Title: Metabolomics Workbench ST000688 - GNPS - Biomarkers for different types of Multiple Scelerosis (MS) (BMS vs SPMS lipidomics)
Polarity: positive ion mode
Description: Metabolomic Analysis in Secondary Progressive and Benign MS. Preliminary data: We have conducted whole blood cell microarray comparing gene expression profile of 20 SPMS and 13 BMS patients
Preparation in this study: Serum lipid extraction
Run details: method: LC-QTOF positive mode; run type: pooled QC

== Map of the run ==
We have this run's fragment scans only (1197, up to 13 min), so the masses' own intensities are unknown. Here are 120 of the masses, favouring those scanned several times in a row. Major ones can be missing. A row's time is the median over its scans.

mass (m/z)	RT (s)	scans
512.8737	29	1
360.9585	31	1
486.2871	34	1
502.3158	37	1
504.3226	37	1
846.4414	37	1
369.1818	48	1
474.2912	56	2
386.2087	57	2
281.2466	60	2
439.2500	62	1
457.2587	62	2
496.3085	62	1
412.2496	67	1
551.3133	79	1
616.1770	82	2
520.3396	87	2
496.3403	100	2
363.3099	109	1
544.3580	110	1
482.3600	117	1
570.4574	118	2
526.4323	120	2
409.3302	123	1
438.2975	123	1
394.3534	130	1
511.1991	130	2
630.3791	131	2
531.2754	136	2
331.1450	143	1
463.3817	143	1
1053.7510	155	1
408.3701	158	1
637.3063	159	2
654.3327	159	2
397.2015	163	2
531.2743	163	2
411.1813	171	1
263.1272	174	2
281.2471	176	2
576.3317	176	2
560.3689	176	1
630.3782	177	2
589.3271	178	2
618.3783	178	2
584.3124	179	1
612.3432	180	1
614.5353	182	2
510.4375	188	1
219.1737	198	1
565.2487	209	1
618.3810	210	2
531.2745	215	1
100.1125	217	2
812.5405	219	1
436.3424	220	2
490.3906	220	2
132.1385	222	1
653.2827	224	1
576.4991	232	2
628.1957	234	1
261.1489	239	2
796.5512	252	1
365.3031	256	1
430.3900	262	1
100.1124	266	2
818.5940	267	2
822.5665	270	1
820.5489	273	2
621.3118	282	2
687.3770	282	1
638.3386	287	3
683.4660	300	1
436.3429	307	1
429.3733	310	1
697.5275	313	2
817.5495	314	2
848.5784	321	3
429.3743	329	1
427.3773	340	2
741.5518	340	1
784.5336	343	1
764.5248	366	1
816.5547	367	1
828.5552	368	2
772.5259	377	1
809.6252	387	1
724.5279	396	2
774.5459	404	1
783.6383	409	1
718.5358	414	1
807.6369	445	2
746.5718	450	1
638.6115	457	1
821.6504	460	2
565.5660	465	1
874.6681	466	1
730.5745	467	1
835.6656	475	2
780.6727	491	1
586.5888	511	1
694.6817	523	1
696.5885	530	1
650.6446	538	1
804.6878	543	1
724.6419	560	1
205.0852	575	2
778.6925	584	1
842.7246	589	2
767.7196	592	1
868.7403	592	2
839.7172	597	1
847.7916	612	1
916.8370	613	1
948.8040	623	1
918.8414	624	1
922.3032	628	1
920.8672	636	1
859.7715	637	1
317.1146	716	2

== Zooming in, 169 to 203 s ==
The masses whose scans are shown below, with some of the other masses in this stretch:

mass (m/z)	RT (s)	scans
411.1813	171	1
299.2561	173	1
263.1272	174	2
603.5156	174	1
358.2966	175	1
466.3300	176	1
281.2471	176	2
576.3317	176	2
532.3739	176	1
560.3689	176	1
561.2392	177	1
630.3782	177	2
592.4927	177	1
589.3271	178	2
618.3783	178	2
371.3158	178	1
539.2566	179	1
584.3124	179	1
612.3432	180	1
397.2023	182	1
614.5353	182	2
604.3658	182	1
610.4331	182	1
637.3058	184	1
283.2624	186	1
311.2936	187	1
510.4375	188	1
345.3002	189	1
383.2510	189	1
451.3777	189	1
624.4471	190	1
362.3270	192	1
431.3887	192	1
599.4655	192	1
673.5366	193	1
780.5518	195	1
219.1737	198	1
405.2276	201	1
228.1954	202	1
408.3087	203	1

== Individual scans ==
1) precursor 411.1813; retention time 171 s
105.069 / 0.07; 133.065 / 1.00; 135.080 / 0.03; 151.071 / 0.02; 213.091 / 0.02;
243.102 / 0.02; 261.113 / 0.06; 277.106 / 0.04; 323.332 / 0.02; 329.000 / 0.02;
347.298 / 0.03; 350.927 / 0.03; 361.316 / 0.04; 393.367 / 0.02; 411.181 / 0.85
Best ion formula, uncertain: C24H27O6+.
Assigned peaks: 411.181 = precursor | 277.106 = C15H17O5+ | 261.113 = C15H17O4+ | 133.065 = C9H9O+ | 105.069 = C8H9+
Chance of each structure for C24H26O6 [M+H]+: CCc1ccc(C(=O)OC2COC3C(OC(=O)c4ccc(CC)cc4)COC23)cc1: 5% | Cc1cc(C)cc(C(=O)OC2COC3C2OC2OC(c4cc(C)cc(C)c4)OC23)c1 (in silico): 4% | Cc1cc(C)cc(C(=O)OC2COC3C(OC(=O)c4cc(C)cc(C)c4)COC23)c1 (in silico): 3% | other: 88%

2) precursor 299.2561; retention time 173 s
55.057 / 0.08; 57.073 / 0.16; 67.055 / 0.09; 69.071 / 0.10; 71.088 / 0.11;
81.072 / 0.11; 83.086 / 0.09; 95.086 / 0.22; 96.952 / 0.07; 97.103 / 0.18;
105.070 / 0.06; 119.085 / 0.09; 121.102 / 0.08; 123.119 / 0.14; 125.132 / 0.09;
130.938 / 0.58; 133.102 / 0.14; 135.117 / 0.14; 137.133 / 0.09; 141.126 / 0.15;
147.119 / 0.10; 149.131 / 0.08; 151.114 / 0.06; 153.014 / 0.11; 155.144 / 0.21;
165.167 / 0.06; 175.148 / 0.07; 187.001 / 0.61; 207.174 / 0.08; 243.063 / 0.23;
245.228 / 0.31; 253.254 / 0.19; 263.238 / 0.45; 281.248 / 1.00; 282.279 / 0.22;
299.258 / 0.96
Ion C18H35O3+, likely [M+H]+ of C18H34O3; structure open. Class: Fatty Acyls.
Assigned peaks: 299.258 = precursor | 281.248 = C18H33O2+ (loss of H2O) | 263.238 = C18H31O+ (loss of 2 H2O) | 253.254 = C17H33O+ (loss of CH2O2) | 245.228 = C18H29+ (loss of 3 H2O) | 155.144 = C10H19O+ | 141.126 = C9H17O+ | 137.133 = C10H17+ | 135.117 = C10H15+ | 133.102 = C10H13+ | 125.132 = C9H17+ | 121.102 = C9H13+ | 119.085 = C9H11+ | 105.070 = C8H9+ | 95.086 = C7H11+ | 83.086 = C6H11+ | 69.071 = C5H9+ | 67.055 = C5H7+
Chance of each structure for C18H34O3 [M+H]+: 10-Oxooctadecanoic acid, CCCCCCCCC(=O)CCCCCCCCC(=O)O: 16% | FA 18:1+1O, CCCCCCCCC1OC1CCCCCCCC(=O)O: 7% | 9-Oxooctadecanoic acid, CCCCCCCCCC(=O)CCCCCCCC(=O)O: 4% | 8-oxo-octadecanoic acid, CCCCCCCCCCC(=O)CCCCCCC(=O)O: 4% | other: 69%

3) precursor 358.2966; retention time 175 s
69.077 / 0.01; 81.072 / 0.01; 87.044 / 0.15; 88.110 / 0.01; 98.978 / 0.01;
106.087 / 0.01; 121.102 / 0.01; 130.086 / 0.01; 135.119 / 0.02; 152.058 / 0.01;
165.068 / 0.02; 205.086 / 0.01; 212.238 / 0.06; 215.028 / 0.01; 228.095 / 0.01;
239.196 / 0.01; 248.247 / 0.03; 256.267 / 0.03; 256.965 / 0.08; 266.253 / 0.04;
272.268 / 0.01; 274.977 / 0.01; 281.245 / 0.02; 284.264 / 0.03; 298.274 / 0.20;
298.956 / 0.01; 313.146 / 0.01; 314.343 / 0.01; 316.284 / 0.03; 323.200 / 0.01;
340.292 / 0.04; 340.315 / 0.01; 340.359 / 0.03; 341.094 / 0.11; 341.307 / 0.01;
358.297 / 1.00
Precursor loses C2H2O to 316.284, C2H4O2 to 298.274, C6H10O4 to 212.238. Fragments with one fitting formula: 121.102 C9H13+, 87.044 C4H7O2+. No confident formula. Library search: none.

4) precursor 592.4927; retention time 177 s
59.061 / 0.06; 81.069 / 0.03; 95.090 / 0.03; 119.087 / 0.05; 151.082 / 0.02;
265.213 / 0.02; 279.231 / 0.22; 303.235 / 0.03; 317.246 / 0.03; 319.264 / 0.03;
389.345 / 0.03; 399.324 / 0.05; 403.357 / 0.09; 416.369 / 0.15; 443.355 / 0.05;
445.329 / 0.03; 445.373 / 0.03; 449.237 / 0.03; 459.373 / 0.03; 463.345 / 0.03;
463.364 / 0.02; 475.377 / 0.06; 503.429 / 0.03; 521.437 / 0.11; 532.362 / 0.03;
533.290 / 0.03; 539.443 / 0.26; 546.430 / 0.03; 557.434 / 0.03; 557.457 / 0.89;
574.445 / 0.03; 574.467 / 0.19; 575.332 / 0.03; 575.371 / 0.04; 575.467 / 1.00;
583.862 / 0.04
Ion C36H66NO5+, likely [M+NH4]+ of C36H62O5; structure open.
Assigned peaks: 575.467 = C36H63O5+ (loss of NH3) | 557.457 = C36H61O4+ (loss of H2O + NH3) | 539.443 = C36H59O3+ (loss of 2 H2O + NH3) | 521.437 = C36H57O2+ | 475.377 = C30H51O4+ | 403.357 = C27H47O2+ | 279.231 = C18H31O2+

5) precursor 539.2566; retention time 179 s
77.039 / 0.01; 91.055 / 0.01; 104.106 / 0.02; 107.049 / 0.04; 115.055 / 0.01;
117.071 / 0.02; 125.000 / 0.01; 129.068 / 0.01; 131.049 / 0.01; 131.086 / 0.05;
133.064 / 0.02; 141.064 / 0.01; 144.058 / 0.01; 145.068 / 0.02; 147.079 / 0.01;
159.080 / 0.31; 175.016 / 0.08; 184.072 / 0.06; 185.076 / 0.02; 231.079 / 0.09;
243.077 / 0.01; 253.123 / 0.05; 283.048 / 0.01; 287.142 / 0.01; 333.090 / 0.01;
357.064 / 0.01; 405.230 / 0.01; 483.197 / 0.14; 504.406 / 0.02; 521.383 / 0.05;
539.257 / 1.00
Fragments with one fitting formula: 131.086 C10H11+, 117.071 C9H9+. No confident formula. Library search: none.

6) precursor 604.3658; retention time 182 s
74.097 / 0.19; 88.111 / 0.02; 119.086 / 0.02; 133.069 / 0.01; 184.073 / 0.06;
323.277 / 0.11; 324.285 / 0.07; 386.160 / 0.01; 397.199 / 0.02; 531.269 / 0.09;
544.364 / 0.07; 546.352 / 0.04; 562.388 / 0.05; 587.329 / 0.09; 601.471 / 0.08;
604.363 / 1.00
Fragments with one fitting formula: 119.086 C9H11+, 88.111 C5H14N+, 74.097 C4H12N+. No confident formula. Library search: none.

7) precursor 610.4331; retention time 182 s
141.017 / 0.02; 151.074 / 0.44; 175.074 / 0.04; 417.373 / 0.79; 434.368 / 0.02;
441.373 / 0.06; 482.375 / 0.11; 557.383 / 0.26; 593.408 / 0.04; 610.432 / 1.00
Ion C34H60NO8+, likely [M+NH4]+ of C34H56O8; structure open. Class: Prenol lipids.
Assigned peaks: 610.432 = precursor | 593.408 = C34H57O8+ (loss of NH3) | 557.383 = C34H53O6+ (loss of 2 H2O + NH3) | 482.375 = C32H50O3+• | 441.373 = C30H49O2+ | 417.373 = C28H49O2+ | 175.074 = C11H11O2+ | 151.074 = C9H11O2+
Chance of each structure for C34H56O8 [M+NH4]+: Cc1c(OC2OC(C(=O)O)C(O)C(O)C2O)cc2c(c1C)OC(C)(CCCC(C)CCCC(C)CCCC(C)C)CC2 (in silico): 19% | other: 81%

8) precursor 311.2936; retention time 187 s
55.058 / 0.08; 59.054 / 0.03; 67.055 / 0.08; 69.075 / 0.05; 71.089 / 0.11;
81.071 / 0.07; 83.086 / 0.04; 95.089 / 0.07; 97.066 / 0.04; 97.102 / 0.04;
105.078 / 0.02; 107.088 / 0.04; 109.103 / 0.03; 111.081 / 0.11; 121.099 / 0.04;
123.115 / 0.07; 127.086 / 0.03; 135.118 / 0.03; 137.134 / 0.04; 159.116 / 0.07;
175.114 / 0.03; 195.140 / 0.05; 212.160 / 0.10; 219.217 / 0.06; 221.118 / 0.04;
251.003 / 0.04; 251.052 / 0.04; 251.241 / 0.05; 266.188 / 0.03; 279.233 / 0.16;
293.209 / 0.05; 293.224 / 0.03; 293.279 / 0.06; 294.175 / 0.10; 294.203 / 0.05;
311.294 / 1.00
Best ion formula, uncertain: C20H39O2+.

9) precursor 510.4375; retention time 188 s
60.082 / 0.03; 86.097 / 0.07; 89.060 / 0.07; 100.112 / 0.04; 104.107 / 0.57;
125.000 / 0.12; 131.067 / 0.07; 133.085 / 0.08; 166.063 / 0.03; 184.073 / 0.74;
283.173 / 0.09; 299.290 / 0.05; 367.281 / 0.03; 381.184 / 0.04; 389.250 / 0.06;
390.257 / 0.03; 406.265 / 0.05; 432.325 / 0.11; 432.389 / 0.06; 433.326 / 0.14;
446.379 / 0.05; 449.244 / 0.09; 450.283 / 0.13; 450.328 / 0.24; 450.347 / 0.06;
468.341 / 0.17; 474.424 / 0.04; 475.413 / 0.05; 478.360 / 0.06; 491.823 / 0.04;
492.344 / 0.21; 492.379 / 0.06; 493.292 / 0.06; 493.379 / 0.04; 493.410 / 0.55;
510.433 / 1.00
Precursor loses NH3 to 493.410. Fragments with one fitting formula: 104.107 C5H14NO+, 100.112 C6H14N+, 89.060 C4H9O2+, 86.097 C5H12N+. No confident formula. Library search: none.

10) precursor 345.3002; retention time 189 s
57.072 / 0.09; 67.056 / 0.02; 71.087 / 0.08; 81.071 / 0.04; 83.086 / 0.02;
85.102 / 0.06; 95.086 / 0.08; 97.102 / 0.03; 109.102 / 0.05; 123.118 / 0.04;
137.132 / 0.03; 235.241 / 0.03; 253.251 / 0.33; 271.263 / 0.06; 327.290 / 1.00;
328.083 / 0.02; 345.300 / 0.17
The ion is C20H41O4+. Class: Glycerolipids.
Assigned peaks: 345.300 = precursor | 327.290 = C20H39O3+ (loss of H2O) | 271.263 = C17H35O2+ (loss of C3H6O2) | 253.251 = C17H33O+ (loss of C3H8O3) | 123.118 = C9H15+ | 109.102 = C8H13+ | 95.086 = C7H11+ | 85.102 = C6H13+

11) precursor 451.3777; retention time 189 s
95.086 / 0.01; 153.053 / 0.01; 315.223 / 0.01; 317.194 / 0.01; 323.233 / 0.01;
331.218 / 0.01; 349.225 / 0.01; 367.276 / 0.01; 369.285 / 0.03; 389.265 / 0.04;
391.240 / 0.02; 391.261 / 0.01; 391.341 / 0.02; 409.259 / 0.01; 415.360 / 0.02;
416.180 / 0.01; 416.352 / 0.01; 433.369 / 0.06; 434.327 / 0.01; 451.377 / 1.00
Best ion formula, uncertain: C28H51O4+.

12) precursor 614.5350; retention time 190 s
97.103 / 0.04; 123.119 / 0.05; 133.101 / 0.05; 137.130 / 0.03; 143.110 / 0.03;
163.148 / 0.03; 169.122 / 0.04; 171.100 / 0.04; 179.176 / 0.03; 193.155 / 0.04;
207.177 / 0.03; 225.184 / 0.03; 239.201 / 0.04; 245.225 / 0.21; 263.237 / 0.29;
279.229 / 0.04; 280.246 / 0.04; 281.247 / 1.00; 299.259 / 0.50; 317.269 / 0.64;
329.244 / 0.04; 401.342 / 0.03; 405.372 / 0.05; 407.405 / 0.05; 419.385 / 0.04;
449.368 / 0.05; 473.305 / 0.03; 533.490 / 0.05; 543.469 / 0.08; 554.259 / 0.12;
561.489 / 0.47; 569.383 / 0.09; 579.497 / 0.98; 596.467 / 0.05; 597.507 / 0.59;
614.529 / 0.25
The ion is C36H72NO6+.
Assigned peaks: 614.529 = precursor | 597.507 = C36H69O6+ (loss of NH3) | 579.497 = C36H67O5+ (loss of H2O + NH3) | 561.489 = C36H65O4+ (loss of 2 H2O + NH3) | 533.490 = C35H65O3+ | 317.269 = C18H37O4+ | 299.259 = C18H35O3+ | 281.247 = C18H33O2+ | 263.237 = C18H31O+ | 245.225 = C18H29+ | 169.122 = C10H17O2+ | 133.101 = C10H13+

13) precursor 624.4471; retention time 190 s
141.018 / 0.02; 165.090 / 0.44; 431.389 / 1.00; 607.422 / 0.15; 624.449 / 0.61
Ion C35H62NO8+, likely [M+NH4]+ of C35H58O8; structure open. Class: Prenol lipids.
Assigned peaks: 624.449 = precursor | 607.422 = C35H59O8+ (loss of NH3) | 431.389 = C29H51O2+ | 165.090 = C10H13O2+
Chance of each structure for C35H58O8 [M+NH4]+: Cc1c(C)c2c(c(C)c1OC1OC(C(=O)O)C(O)C(O)C1O)CCC(C)(CCCC(C)CCCC(C)CCCC(C)C)O2 (in silico): 23% | other: 77%

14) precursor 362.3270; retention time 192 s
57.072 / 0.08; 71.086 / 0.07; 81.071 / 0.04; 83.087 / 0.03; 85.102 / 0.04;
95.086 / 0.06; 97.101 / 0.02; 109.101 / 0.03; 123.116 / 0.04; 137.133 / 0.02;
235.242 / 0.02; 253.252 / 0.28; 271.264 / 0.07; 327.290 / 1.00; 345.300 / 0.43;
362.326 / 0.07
Likely the lipid MG 17:0 (C20H40O4, [M+NH4]+).
Assigned peaks: 362.326 = precursor | 345.300 = C20H41O4+ (loss of NH3) | 327.290 = C20H39O3+ (loss of H2O + NH3) | 271.264 = C17H35O2+ (loss of C3H9NO2) | 253.252 = C17H33O+ | 95.086 = C7H11+ | 85.102 = C6H13+ | 81.071 = C6H9+ | 71.086 = C5H11+

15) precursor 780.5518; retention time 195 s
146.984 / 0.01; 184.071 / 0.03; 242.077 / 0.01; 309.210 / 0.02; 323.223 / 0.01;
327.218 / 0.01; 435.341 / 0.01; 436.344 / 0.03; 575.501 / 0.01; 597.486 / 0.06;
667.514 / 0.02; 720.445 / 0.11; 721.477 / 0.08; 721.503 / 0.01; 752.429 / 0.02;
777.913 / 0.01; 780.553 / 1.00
Best ion formula, uncertain: C44H79NO8P+. Class: Glycerophospholipids.
Assigned peaks: 780.553 = precursor | 721.477 = C41H70O8P+ (loss of C3H9N) | 575.501 = C37H67O4+ | 436.344 = C26H46NO4+ | 327.218 = C18H31O5+ | 323.223 = C19H31O4+ | 309.210 = C21H27NO+• | 242.077 = C7H17NO6P+ | 146.984 = C4H4O4P+

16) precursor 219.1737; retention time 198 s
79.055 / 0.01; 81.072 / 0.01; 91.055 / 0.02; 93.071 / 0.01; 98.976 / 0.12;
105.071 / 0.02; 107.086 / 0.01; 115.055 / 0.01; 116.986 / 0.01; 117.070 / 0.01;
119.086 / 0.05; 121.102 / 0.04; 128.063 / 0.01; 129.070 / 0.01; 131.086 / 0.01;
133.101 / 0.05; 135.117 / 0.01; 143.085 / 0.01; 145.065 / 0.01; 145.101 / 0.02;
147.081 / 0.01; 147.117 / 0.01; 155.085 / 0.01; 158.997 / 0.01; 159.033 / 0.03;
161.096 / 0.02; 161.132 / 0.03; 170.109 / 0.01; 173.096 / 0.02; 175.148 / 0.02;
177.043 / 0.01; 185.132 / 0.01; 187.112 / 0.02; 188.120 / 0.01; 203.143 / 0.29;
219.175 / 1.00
The ion is C15H23O+.
Assigned peaks: 219.175 = precursor | 203.143 = C14H19O+ (loss of CH4) | 175.148 = C13H19+ (loss of C2H4O) | 161.132 = C12H17+ (loss of C3H6O) | 161.096 = C11H13O+ (loss of C4H10) | 147.117 = C11H15+ (loss of C4H8O) | 145.101 = C11H13+ (loss of C4H10O) | 133.101 = C10H13+ (loss of C5H10O) | 131.086 = C10H11+ (loss of C5H12O) | 121.102 = C9H13+ (loss of C6H10O) | 119.086 = C9H11+ | 117.070 = C9H9+ | 105.071 = C8H9+ | 91.055 = C7H7+

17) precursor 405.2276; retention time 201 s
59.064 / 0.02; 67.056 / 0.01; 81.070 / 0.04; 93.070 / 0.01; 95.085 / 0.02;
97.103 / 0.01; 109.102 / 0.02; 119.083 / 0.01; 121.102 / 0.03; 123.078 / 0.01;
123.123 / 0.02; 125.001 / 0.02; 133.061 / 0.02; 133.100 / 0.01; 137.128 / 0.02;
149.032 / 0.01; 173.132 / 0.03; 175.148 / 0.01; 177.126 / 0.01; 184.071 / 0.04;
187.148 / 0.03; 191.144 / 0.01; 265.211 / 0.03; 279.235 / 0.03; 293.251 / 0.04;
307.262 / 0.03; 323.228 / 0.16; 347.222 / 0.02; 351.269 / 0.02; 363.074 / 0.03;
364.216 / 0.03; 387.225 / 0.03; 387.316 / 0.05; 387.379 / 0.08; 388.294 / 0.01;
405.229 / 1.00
Fragments with one fitting formula: 173.132 C13H17+, 121.102 C9H13+, 109.102 C8H13+, 95.085 C7H11+, 93.070 C7H9+, 81.070 C6H9+. No confident formula. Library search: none.

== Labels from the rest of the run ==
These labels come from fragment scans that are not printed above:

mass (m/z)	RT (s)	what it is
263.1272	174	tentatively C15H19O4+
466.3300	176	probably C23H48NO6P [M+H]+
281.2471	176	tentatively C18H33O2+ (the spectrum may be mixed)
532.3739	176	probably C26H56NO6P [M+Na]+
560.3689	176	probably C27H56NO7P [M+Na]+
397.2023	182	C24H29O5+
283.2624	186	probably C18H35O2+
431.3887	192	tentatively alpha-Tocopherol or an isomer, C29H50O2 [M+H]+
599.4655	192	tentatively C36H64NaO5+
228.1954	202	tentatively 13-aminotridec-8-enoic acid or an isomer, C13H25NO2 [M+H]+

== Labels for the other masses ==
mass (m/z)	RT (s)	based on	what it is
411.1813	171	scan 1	tentatively C24H27O6+
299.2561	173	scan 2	probably C18H34O3 [M+H]+
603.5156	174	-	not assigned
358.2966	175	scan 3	not assigned
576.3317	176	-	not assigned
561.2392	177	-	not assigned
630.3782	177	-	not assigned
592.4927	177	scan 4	probably C36H62O5 [M+NH4]+
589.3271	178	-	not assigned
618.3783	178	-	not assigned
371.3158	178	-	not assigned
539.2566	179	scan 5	not assigned
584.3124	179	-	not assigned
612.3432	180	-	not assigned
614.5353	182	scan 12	C36H72NO6+
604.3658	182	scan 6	not assigned
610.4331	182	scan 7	probably C34H56O8 [M+NH4]+
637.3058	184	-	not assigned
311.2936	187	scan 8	tentatively C20H39O2+
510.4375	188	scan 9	not assigned
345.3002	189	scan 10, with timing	probably [M+H]+ of the molecule that gives 362.3270 (likely MG 17:0)
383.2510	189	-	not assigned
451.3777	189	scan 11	tentatively C28H51O4+
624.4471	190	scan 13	probably C35H58O8 [M+NH4]+
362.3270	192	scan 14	likely MG 17:0, C20H40O4 [M+NH4]+
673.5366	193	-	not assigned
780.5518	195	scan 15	tentatively C44H79NO8P+
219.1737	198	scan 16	C15H23O+
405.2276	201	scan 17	not assigned
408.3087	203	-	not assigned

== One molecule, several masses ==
- At 192 s, 2 masses probably come from one molecule, likely MG 17:0 (C20H40O4): 362.3270 [M+NH4]+ and 345.3002 [M+H]+.